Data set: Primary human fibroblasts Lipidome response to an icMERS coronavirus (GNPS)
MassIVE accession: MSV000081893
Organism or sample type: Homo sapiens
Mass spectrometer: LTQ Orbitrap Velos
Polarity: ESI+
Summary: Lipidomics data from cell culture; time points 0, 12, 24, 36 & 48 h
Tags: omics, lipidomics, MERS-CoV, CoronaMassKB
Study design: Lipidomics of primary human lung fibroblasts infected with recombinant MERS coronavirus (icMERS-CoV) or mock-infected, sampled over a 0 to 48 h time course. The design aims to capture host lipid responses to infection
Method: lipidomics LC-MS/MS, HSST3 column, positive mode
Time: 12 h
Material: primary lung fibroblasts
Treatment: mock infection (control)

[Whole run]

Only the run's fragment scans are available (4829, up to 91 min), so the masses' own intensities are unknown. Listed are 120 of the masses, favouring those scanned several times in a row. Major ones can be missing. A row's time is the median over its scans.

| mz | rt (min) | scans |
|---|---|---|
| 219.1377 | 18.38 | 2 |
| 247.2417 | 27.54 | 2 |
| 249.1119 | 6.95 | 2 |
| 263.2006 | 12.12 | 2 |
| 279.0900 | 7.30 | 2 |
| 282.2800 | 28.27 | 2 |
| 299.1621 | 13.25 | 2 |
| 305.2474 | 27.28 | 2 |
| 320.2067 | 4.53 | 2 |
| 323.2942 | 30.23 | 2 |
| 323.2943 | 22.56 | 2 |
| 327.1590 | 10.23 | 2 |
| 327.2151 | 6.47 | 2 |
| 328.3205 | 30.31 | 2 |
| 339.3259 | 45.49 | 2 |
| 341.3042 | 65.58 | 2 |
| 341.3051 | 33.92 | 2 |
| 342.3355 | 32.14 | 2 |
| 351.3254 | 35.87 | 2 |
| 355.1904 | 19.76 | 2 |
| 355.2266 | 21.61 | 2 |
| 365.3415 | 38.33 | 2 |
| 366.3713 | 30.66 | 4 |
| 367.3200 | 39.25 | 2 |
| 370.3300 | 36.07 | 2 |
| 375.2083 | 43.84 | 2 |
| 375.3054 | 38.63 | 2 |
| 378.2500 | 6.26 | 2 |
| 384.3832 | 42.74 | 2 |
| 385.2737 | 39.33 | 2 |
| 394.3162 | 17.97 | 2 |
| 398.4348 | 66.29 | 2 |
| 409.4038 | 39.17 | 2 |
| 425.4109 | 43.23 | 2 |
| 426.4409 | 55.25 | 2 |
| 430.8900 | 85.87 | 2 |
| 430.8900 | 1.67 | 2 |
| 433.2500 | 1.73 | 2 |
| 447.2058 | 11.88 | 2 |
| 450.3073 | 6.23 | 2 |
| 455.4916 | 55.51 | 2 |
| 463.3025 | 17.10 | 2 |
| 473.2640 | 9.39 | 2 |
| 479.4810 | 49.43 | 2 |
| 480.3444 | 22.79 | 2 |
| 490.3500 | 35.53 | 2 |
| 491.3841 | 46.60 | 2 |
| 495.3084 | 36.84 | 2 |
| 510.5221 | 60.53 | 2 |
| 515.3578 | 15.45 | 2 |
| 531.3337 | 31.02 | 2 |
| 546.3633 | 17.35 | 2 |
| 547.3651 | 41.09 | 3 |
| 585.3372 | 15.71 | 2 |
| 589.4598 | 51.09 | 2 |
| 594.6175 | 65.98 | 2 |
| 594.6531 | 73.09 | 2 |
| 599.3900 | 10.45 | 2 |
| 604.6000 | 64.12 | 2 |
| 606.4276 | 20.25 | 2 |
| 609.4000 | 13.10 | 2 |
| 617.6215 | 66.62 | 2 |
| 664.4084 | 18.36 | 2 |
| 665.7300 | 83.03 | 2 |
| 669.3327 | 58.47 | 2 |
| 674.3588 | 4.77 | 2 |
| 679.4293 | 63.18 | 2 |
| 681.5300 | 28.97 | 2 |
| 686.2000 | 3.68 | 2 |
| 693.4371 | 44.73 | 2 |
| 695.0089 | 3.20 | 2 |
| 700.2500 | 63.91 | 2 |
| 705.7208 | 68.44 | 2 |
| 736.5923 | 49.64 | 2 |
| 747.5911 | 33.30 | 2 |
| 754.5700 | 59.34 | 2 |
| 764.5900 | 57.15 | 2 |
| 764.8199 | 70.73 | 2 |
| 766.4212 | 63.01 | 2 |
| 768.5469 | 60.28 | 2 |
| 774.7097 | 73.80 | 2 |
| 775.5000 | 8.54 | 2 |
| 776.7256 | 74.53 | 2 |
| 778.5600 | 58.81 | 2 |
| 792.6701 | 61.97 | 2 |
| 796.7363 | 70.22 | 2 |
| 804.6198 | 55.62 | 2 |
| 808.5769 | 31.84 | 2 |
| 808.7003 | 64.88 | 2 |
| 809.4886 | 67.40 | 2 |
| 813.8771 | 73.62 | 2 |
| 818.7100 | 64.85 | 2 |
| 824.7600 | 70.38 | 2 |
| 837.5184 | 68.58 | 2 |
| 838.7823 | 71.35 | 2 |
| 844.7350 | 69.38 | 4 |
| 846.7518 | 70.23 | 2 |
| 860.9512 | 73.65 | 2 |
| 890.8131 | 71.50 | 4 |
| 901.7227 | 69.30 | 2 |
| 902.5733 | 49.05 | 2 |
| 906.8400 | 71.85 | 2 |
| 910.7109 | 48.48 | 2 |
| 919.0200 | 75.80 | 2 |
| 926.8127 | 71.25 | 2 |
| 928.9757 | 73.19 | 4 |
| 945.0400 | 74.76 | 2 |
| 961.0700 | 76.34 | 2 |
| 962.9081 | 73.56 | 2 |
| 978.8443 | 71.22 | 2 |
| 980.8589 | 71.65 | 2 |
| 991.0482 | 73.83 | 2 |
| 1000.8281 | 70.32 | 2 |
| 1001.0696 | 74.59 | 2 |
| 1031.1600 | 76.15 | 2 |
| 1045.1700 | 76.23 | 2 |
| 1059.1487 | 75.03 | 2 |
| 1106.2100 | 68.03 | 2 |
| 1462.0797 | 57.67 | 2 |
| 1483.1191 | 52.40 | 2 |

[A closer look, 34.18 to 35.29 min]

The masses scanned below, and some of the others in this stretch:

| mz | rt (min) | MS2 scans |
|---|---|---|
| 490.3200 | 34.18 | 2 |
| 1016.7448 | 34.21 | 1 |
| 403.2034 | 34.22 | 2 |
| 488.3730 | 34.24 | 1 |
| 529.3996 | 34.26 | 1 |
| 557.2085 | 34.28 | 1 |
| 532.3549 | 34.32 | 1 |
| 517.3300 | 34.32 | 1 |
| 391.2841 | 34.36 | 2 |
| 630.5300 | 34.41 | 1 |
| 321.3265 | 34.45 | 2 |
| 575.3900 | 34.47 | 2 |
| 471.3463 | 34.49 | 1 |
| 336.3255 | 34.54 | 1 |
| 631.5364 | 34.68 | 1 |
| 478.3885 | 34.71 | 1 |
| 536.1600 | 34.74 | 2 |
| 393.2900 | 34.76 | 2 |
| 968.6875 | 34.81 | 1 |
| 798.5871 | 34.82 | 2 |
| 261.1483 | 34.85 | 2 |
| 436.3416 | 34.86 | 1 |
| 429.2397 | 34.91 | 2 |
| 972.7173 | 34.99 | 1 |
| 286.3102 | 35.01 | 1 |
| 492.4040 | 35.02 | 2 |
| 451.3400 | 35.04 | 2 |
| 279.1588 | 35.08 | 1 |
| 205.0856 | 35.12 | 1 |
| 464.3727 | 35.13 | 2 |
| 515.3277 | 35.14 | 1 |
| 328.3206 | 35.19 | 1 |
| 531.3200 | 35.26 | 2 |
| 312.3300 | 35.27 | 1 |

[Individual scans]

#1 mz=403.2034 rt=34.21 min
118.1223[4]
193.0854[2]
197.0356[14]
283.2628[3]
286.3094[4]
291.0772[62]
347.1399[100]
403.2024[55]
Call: Best ion formula, uncertain: C23H32O4P+.
Ranked candidates for C23H31O4P [M+H]+: Cc1cc2c(c(C(C)(C)C)c1)OP(=O)(O)Oc1c(cc(C)cc1C(C)(C)C)C2: 16%; not listed: 84%
Peak assignments: 197.0356: C9H10O3P+; 291.0772: C15H16O4P+; 347.1399: C19H24O4P+ (loss of C4H8); 403.2024: precursor

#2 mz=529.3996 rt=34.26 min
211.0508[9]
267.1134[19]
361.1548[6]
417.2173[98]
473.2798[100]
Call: Composition C32H53N2O4+; not identified further. This ion alone may not settle the call. Much of the strong signal is not assigned to this ion.

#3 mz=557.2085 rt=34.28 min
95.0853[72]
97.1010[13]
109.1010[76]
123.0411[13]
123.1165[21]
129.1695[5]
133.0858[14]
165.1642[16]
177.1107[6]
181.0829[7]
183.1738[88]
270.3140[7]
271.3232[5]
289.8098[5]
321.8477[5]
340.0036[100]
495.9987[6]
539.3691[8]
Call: Fragments with one fitting formula: 165.1642 C12H21+, 123.1165 C9H15+, 109.1010 C8H13+, 97.1010 C7H13+, 95.0853 C7H11+.

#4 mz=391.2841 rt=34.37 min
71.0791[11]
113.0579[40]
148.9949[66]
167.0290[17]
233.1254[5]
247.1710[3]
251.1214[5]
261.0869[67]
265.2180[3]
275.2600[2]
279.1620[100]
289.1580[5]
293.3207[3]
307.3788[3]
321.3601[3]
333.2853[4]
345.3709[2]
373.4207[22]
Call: Best ion formula, uncertain: C24H39O4+. Much of the strong signal is not assigned to this ion.

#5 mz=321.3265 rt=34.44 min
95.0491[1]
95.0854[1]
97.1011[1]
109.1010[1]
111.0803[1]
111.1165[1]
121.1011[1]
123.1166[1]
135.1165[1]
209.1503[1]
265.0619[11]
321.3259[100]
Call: Fragments with one fitting formula: 135.1165 C10H15+, 123.1166 C9H15+, 121.1011 C9H13+, 109.1010 C8H13+, 97.1011 C7H13+, 95.0854 C7H11+.

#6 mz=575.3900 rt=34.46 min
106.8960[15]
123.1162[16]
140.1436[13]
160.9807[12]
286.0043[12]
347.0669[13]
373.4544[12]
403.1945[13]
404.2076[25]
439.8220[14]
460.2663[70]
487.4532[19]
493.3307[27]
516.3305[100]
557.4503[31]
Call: Fragments with one fitting formula: 140.1436 C9H18N+, 123.1162 C9H15+.

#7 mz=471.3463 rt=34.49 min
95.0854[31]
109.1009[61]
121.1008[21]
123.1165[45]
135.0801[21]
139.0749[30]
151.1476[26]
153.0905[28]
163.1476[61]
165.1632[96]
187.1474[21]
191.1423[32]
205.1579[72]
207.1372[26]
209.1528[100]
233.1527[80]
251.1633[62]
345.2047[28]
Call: Likely formula C30H46O4 ([M+H]+, ion C30H47O4+).
Peak assignments: 95.0854: C7H11+; 109.1009: C8H13+; 121.1008: C9H13+; 123.1165: C9H15+; 135.0801: C9H11O+; 139.0749: C8H11O2+; 151.1476: C11H19+; 153.0905: C9H13O2+; 163.1476: C12H19+; 165.1632: C12H21+; 187.1474: C14H19+; 191.1423: C13H19O+; 205.1579: C14H21O+; 207.1372: C13H19O2+; 209.1528: C13H21O2+; 233.1527: C15H21O2+; 251.1633: C15H23O3+; 345.2047: C21H29O4+

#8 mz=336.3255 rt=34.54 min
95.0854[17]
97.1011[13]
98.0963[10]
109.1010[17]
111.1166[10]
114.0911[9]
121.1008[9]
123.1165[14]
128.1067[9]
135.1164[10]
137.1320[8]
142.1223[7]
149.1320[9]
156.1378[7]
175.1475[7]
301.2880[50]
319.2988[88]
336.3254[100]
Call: Composition C22H42NO+; not identified further.
Peak assignments: 95.0854: C7H11+; 97.1011: C7H13+; 98.0963: C6H12N+; 109.1010: C8H13+; 111.1166: C8H15+; 114.0911: C6H12NO+; 121.1008: C9H13+; 123.1165: C9H15+; 128.1067: C7H14NO+; 135.1164: C10H15+; 137.1320: C10H17+; 142.1223: C8H16NO+; 149.1320: C11H17+; 156.1378: C9H18NO+; 175.1475: C13H19+; 301.2880: C22H37+ (loss of H2O + NH3); 319.2988: C22H39O+ (loss of NH3); 336.3254: precursor

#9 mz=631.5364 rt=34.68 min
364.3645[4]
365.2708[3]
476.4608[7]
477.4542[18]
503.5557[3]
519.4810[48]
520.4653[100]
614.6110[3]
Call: Ranked ion formulas (unconfirmed): C39H71N2O4+, score 0.08.

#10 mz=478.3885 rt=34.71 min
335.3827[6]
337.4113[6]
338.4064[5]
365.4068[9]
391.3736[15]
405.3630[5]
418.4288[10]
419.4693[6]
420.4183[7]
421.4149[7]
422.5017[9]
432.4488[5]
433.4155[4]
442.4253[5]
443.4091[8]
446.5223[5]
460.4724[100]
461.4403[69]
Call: Best ion formula, uncertain: C29H52NO4+. A better scan would help confirm this.

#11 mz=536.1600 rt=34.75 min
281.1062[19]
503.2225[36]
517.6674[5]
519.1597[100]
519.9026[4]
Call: Likely siloxane background ion. A better scan would help confirm this.

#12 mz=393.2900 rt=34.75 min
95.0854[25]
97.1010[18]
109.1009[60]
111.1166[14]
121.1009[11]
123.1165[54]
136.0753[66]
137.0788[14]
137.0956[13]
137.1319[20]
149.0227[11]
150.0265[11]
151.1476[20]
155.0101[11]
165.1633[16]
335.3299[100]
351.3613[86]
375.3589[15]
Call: Fragments with one fitting formula: 165.1633 C12H21+, 151.1476 C11H19+, 137.1319 C10H17+, 123.1165 C9H15+, 121.1009 C9H13+, 111.1166 C8H15+, 109.1009 C8H13+, 97.1010 C7H13+, 95.0854 C7H11+.

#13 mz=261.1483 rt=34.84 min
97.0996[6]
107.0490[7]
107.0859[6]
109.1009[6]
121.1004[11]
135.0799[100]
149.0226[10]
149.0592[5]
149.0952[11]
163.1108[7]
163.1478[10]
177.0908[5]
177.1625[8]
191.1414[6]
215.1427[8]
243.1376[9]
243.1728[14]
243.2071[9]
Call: Composition C16H21O3+; not identified further.
Peak assignments: 97.0996: C7H13+; 107.0490: C7H7O+; 107.0859: C8H11+; 109.1009: C8H13+; 121.1004: C9H13+; 135.0799: C9H11O+; 149.0226: C8H5O3+; 149.0592: C9H9O2+; 149.0952: C10H13O+; 163.1108: C11H15O+ (loss of C5H6O2); 163.1478: C12H19+ (loss of C4H2O3); 177.0908: C11H13O2+ (loss of C5H8O); 177.1625: C13H21+ (loss of C3O3); 191.1414: C13H19O+ (loss of C3H2O2); 215.1427: C15H19O+ (loss of CH2O2); 243.1376: C16H19O2+ (loss of H2O)

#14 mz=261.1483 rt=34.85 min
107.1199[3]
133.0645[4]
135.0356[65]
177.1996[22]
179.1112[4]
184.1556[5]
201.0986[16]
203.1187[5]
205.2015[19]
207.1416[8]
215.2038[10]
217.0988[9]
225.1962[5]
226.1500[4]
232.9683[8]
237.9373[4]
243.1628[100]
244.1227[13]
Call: Composition C16H21O3+; not identified further. A better scan would help confirm this. Much of the strong signal is not assigned to this ion.

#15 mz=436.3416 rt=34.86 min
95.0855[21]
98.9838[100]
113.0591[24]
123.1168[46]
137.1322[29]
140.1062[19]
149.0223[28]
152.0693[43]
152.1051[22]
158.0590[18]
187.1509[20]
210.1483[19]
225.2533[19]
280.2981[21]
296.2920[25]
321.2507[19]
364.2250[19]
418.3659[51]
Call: Best ion formula, uncertain: C26H46NO4+.

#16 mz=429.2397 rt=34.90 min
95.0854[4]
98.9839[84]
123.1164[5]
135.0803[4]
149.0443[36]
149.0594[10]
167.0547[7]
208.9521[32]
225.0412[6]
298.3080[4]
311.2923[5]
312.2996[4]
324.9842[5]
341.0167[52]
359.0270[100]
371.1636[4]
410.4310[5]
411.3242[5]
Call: Likely siloxane background ion.

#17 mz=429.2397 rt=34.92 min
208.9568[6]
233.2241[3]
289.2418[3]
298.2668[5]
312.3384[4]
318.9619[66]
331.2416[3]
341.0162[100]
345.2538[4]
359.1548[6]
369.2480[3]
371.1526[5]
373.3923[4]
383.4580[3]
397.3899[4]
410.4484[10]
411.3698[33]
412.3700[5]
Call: Likely siloxane background ion. A better scan would help confirm this.

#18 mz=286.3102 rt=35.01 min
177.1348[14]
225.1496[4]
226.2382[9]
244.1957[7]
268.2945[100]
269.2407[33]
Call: Best ion formula, uncertain: C18H40NO+.

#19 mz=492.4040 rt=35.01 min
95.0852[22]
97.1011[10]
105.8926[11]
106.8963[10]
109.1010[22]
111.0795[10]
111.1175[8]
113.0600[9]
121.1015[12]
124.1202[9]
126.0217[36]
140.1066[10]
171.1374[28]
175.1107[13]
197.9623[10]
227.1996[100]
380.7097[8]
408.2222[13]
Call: Best ion formula, uncertain: C30H54NO4+. A better scan would help confirm this.
Peak assignments: 95.0852: C7H11+; 97.1011: C7H13+; 109.1010: C8H13+; 111.0795: C7H11O+; 111.1175: C8H15+; 113.0600: C6H9O2+; 121.1015: C9H13+; 140.1066: C8H14NO+; 171.1374: C10H19O2+; 175.1107: C12H15O+; 227.1996: C14H27O2+

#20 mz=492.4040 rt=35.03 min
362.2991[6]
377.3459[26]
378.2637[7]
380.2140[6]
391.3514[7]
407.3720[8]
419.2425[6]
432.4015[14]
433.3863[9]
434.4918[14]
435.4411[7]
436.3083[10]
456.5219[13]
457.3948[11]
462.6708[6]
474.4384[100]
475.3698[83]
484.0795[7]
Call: Best ion formula, uncertain: C30H54NO4+. A better scan would help confirm this.

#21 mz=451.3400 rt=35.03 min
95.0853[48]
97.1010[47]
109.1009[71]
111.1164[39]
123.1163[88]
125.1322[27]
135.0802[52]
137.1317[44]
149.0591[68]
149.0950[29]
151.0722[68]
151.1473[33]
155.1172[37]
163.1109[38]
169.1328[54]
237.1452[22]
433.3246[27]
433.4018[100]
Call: Fragments with one fitting formula: 125.1322 C9H17+, 123.1163 C9H15+, 111.1164 C8H15+, 109.1009 C8H13+, 97.1010 C7H13+, 95.0853 C7H11+.

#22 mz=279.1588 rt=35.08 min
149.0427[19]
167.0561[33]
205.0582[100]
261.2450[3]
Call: Composition C16H23O4+; not identified further. A better scan would help confirm this. Much of the strong signal is not assigned to this ion.

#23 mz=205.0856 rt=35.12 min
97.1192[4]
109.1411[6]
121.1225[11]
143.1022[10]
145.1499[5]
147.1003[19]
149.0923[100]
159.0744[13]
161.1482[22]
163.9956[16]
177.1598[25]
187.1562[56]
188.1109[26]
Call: Composition C12H13O3+; not identified further. A better scan would help confirm this. Much of the strong signal is not assigned to this ion.

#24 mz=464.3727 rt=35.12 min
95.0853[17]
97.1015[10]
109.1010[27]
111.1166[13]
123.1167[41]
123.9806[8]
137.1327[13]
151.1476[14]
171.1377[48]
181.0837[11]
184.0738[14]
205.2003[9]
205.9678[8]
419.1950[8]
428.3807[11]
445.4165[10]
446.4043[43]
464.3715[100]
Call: Best ion formula, uncertain: C28H50NO4+.
Peak assignments: 95.0853: C7H11+; 97.1015: C7H13+; 109.1010: C8H13+; 111.1166: C8H15+; 123.1167: C9H15+; 137.1327: C10H17+; 151.1476: C11H19+; 171.1377: C10H19O2+; 464.3715: precursor

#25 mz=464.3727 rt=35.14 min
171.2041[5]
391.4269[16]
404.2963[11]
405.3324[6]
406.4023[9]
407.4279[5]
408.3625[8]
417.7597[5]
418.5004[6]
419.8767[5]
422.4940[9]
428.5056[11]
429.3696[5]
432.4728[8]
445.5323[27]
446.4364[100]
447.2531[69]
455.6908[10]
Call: Best ion formula, uncertain: C28H50NO4+. A better scan would help confirm this.

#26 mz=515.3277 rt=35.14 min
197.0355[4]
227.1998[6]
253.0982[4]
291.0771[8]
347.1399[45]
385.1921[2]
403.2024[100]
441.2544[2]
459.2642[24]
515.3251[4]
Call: Likely formula C31H47O4P ([M+H]+, ion C31H48O4P+).
Peak assignments: 253.0982: C13H18O3P+; 291.0771: C15H16O4P+; 347.1399: C19H24O4P+; 403.2024: C23H32O4P+; 459.2642: C27H40O4P+ (loss of C4H8); 515.3251: precursor

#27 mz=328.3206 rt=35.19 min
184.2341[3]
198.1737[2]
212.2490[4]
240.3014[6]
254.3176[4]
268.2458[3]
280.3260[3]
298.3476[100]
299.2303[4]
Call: Best ion formula, uncertain: C20H42NO2+.

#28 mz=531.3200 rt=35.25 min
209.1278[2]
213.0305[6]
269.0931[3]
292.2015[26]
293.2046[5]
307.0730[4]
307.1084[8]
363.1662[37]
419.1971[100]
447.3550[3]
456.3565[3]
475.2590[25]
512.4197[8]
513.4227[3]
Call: Best ion formula, uncertain: C31H48O5P+.
Peak assignments: 213.0305: C9H10O4P+; 307.0730: C15H16O5P+; 307.1084: C16H20O4P+; 419.1971: C23H32O5P+; 475.2590: C27H40O5P+ (loss of C4H8)

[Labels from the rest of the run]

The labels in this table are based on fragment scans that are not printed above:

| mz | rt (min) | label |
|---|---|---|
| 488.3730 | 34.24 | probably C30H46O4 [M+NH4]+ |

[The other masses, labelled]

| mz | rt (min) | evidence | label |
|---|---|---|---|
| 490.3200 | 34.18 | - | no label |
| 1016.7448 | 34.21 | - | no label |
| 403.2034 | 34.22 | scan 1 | tentatively C23H32O4P+ |
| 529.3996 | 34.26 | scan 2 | probably C32H53N2O4+ (the spectrum may be mixed) |
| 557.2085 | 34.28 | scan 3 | no label |
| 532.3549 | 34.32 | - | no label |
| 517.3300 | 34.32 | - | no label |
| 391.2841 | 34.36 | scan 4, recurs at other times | tentatively C24H39O4+ (the spectrum may be mixed) (perhaps background, or a peak's tail) |
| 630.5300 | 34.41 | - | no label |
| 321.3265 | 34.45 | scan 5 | no label |
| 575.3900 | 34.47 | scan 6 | no label |
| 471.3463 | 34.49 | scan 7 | probably C30H46O4 [M+H]+ |
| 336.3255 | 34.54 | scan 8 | C22H42NO+ |
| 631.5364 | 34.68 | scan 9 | no label |
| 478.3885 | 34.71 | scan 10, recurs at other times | tentatively C29H52NO4+ (perhaps background, or a peak's tail) |
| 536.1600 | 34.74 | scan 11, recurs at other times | probably a siloxane background ion (perhaps background, or a peak's tail) |
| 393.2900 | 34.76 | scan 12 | no label |
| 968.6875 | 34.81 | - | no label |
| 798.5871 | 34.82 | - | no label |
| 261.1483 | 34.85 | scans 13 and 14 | C16H21O3+ |
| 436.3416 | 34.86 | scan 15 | tentatively C26H46NO4+ |
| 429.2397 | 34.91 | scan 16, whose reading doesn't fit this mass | no label |
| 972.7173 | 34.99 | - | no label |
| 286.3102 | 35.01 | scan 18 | tentatively C18H40NO+ |
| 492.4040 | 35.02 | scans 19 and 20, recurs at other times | tentatively C30H54NO4+ (perhaps background, or a peak's tail) |
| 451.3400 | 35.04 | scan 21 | no label |
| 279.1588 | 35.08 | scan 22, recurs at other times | probably C16H23O4+ (the spectrum may be mixed) (perhaps background, or a peak's tail) |
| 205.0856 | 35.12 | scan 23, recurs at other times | probably C12H13O3+ (the spectrum may be mixed) (perhaps background, or a peak's tail) |
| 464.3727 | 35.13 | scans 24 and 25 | tentatively C28H50NO4+ |
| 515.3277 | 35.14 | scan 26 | probably C31H47O4P [M+H]+ |
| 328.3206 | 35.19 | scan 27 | tentatively C20H42NO2+ |
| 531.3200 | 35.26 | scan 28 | tentatively C31H48O5P+ |
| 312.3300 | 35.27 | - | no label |